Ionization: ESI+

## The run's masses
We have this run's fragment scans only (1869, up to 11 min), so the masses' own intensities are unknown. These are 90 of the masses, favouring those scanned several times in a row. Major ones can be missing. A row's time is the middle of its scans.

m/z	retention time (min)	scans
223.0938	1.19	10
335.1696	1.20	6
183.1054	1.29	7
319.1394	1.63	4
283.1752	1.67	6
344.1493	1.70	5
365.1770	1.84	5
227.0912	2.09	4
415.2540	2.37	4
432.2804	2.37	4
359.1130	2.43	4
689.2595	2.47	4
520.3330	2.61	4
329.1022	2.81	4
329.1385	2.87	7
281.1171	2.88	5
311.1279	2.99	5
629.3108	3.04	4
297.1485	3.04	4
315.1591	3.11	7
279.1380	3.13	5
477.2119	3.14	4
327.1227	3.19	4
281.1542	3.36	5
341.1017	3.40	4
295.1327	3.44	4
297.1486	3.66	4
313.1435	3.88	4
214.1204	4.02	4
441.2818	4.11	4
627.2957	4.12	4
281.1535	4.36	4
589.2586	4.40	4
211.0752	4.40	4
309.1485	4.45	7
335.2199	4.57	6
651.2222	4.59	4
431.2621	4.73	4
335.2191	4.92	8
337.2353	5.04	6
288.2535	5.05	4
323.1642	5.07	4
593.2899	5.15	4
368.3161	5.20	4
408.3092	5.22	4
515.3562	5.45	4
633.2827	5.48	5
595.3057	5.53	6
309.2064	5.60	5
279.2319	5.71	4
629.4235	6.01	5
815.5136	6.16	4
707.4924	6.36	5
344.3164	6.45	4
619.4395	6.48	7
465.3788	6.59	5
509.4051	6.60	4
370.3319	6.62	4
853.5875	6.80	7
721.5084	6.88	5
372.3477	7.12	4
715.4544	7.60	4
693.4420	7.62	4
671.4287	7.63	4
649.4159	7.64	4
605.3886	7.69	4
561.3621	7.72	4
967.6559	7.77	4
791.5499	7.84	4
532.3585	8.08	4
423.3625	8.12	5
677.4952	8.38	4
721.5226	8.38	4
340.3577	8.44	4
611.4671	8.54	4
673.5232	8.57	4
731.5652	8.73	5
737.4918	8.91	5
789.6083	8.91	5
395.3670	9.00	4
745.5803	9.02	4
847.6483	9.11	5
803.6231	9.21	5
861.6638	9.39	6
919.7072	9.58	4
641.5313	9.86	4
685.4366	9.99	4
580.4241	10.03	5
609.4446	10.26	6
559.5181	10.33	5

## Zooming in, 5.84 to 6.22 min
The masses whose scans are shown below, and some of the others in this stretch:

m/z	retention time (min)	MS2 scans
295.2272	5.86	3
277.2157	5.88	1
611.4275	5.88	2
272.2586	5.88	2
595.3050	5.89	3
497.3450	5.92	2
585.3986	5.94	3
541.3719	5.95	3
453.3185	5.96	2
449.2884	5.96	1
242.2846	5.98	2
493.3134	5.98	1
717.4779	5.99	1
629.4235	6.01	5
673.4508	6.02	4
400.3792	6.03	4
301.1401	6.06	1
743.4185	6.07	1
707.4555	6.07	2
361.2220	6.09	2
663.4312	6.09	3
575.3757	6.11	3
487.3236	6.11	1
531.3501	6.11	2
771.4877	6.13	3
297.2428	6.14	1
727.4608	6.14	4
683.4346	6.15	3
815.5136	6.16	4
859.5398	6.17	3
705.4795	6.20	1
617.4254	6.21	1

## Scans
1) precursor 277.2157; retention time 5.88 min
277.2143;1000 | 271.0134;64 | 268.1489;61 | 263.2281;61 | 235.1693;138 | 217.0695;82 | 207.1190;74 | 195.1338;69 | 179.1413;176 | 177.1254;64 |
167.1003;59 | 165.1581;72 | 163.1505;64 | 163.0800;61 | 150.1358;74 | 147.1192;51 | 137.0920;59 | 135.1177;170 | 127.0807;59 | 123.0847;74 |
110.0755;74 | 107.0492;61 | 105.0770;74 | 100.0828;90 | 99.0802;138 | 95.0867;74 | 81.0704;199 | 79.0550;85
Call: Ion formula probably C18H29O2+.

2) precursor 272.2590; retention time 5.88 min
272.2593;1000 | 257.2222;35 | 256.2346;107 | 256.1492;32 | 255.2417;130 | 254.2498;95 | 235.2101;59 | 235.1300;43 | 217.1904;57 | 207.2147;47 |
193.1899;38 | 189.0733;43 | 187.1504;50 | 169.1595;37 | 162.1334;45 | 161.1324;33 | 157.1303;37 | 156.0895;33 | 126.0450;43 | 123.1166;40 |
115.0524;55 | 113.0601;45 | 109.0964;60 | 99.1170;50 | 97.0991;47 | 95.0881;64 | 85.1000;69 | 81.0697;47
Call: Ion formula probably C16H34NO2+.

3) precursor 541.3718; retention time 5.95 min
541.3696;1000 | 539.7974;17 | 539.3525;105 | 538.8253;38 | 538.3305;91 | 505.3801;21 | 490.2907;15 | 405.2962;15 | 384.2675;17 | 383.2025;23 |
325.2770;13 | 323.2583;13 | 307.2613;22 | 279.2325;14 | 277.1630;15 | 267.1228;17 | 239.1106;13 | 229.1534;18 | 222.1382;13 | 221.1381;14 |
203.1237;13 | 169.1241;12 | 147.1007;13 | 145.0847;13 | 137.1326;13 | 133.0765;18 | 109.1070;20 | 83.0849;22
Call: Fragments with one fitting formula: 137.1326 C10H17+, 83.0849 C6H11+.

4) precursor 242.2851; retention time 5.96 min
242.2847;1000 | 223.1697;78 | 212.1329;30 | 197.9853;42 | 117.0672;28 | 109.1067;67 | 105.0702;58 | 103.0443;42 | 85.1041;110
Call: Ion formula probably C16H36N+. A better scan would help confirm this.

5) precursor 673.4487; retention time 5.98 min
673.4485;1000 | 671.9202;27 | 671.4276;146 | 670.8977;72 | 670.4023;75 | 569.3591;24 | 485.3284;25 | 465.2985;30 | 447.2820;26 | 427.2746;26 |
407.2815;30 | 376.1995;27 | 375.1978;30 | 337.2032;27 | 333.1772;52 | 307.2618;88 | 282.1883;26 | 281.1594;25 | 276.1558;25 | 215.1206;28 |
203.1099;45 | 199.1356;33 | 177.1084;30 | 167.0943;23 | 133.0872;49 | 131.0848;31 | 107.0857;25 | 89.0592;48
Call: Fragments with one fitting formula: 131.0848 C10H11+, 107.0857 C8H11+, 89.0592 C4H9O2+. Commonly read as 89.0592 (polyethylene glycol unit), though other structures fit.

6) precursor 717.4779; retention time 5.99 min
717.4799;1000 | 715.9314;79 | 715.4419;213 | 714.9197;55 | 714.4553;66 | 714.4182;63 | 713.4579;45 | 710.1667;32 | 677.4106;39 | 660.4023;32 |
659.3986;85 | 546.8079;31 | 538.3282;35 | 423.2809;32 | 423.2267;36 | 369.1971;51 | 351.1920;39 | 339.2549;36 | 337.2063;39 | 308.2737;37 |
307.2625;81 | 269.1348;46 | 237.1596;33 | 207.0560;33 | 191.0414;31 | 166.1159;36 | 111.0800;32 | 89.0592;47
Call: Fragments with one fitting formula: 111.0800 C7H11O+, 89.0592 C4H9O2+. Commonly read as 89.0592 (polyethylene glycol unit), though other structures fit.

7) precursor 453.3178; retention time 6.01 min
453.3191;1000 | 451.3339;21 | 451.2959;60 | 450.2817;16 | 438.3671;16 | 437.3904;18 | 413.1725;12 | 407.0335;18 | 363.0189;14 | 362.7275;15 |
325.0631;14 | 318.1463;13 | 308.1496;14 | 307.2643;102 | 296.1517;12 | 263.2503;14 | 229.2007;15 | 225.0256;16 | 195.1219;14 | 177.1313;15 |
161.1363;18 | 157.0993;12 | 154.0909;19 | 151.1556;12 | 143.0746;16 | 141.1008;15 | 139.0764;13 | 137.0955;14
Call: Ion formula probably C24H46NaO6+. A better scan would help confirm this.

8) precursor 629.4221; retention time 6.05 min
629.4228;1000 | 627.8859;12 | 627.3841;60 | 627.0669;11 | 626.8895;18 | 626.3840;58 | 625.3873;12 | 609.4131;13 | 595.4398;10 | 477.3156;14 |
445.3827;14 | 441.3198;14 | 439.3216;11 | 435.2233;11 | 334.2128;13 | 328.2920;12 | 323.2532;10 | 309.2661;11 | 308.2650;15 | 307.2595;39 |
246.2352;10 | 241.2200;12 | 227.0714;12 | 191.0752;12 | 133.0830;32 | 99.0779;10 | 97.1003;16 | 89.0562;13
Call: Neutral losses: HF to 609.4131. Fragments with one fitting formula: 97.1003 C7H13+.

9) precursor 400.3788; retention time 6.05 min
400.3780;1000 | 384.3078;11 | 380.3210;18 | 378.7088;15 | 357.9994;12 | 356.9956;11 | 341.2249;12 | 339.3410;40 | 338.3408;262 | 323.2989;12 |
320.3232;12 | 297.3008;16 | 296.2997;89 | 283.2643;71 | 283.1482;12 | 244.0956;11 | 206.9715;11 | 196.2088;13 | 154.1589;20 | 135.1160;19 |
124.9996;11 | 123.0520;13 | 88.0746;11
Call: The ion is C24H50NO3+.
Peak formulas, by exact mass: 400.3780 C24H50NO3+ precursor; 338.3408 C22H44NO+ (C2H6O2 lost); 154.1589 C10H20N+; 135.1160 C10H15+; 88.0746 C4H10NO+

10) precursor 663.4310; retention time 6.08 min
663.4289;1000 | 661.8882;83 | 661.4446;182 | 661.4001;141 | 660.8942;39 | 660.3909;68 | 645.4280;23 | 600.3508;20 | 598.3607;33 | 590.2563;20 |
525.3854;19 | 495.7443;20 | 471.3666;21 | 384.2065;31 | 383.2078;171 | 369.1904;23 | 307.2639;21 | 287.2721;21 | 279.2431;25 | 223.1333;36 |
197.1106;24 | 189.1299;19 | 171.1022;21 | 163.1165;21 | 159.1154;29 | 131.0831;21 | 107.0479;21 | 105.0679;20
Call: Ion formula probably C32H64NaO12+. Another ion of the same compound would help confirm this.

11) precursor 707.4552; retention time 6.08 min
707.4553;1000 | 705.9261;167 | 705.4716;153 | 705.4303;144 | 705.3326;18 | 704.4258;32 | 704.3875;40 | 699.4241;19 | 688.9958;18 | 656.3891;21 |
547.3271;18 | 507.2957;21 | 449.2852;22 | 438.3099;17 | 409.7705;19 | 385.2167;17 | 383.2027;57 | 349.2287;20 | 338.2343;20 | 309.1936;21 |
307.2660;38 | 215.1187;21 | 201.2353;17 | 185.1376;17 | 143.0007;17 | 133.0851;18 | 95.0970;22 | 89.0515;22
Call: Ion formula probably C34H68NaO13+. A better scan would help confirm this.

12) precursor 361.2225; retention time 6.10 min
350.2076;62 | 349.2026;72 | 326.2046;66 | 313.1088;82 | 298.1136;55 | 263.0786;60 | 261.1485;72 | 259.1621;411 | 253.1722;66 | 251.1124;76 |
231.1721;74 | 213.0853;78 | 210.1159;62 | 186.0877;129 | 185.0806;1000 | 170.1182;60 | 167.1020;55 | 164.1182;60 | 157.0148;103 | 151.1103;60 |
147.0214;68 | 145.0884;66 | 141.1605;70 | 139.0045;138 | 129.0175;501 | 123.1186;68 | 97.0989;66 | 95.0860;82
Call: Tentatively Tributyl citrate, CCCCOC(=O)CC(O)(CC(=O)OCCCC)C(=O)OCCCC (C18H32O7, [M+H]+).
Structure candidates for C18H32O7 [M+H]+, most likely first: 0.57 Tributyl citrate, CCCCOC(=O)CC(O)(CC(=O)OCCCC)C(=O)OCCCC; 0.14 tris(2-methylpropyl) 2-hydroxypropane-1,2,3-tricarboxylate, CC(C)COC(=O)CC(O)(CC(=O)OCC(C)C)C(=O)OCC(C)C; 0.08 CCCCOC(=O)CC(O)(CC(=O)OCC(C)C)C(=O)OCCCC; 0.21 other
Peak formulas, by exact mass: 261.1485 C16H21O3+; 251.1124 C10H19O7+ (C8H14 lost); 185.0806 C9H13O4+ (C9H20O3 lost); 129.0175 C5H5O4+; 95.0860 C7H11+

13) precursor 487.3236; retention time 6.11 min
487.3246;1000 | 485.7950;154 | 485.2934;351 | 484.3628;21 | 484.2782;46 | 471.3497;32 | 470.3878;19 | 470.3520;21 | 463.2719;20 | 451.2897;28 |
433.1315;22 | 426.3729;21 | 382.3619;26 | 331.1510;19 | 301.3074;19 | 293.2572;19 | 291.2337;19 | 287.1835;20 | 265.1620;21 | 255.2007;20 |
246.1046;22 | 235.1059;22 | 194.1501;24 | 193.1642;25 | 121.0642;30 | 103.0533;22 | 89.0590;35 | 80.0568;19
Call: Ion formula probably C24H48NaO8+. Another ion of the same compound would help confirm this.

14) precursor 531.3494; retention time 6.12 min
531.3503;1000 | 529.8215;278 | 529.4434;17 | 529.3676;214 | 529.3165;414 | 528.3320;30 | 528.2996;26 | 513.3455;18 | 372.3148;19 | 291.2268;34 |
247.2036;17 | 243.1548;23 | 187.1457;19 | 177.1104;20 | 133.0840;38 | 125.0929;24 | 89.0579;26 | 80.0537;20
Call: Ion formula probably C26H52NaO9+. Another ion of the same compound would help confirm this.

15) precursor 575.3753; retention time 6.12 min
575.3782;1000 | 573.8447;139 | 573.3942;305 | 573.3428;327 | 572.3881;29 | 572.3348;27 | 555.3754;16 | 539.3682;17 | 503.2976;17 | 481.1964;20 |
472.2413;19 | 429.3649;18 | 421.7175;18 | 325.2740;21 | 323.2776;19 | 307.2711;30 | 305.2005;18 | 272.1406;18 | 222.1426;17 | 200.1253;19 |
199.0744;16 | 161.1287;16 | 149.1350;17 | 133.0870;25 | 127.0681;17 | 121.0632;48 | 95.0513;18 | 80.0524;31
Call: Ion formula probably C28H56NaO10+. A better scan would help confirm this.

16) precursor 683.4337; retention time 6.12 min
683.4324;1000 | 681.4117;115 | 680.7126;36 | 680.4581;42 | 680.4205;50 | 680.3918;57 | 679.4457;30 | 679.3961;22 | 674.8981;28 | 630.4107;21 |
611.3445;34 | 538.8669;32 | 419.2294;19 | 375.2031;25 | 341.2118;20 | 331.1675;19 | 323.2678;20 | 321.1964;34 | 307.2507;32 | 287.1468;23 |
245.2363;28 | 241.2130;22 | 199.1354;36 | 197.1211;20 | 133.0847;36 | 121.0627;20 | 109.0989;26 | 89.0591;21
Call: Ion formula probably C37H63O11+. A better scan would help confirm this.

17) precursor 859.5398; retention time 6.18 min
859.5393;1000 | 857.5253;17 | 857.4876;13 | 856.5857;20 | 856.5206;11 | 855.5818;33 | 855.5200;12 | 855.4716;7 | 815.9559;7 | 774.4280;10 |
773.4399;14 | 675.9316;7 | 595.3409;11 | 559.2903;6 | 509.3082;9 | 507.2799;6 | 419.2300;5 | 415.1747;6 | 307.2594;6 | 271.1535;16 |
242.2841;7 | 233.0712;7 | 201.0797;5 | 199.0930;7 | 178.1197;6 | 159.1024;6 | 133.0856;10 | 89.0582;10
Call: Ion formula probably C43H80NaO15+. A better scan would help confirm this.

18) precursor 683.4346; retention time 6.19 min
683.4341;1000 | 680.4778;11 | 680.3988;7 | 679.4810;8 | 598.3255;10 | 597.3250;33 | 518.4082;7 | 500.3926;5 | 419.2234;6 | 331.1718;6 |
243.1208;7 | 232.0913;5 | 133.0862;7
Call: Ion formula probably C37H63O11+. A better scan would help confirm this.

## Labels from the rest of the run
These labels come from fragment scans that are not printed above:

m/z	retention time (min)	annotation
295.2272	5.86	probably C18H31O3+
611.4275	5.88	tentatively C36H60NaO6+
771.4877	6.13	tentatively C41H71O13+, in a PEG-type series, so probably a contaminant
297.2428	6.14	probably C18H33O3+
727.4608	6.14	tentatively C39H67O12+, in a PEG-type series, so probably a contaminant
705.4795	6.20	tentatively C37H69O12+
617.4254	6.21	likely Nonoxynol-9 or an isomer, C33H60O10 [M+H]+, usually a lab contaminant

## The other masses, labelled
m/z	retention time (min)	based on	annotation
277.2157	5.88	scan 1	tentatively C18H29O2+
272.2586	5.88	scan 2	tentatively C16H34NO2+
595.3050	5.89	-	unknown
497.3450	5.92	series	likely an ethoxylated polymer, in a series with steps of C2H4O
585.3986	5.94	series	likely an ethoxylated polymer, in a series with steps of C2H4O
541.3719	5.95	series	likely an ethoxylated polymer, in a series with steps of C2H4O
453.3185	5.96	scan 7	tentatively C24H46NaO6+, in a PEG-type series, so probably a contaminant
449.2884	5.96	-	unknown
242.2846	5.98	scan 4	tentatively C16H36N+
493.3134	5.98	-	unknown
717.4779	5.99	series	likely an ethoxylated polymer, in a series with steps of C2H4O
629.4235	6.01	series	likely an ethoxylated polymer, in a series with steps of C2H4O
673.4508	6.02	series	likely an ethoxylated polymer, in a series with steps of C2H4O
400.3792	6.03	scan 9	C24H50NO3+
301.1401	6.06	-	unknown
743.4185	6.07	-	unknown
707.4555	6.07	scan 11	tentatively C34H68NaO13+
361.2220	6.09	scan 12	tentatively Tributyl citrate, C18H32O7 [M+H]+, usually a lab contaminant
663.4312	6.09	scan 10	tentatively C32H64NaO12+
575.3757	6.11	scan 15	tentatively C28H56NaO10+
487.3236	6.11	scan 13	tentatively C24H48NaO8+
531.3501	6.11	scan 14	tentatively C26H52NaO9+
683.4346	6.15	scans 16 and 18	tentatively C37H63O11+, in a PEG-type series, so probably a contaminant
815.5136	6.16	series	likely an ethoxylated polymer, in a series with steps of C2H4O
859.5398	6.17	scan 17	tentatively C43H80NaO15+, in a PEG-type series, so probably a contaminant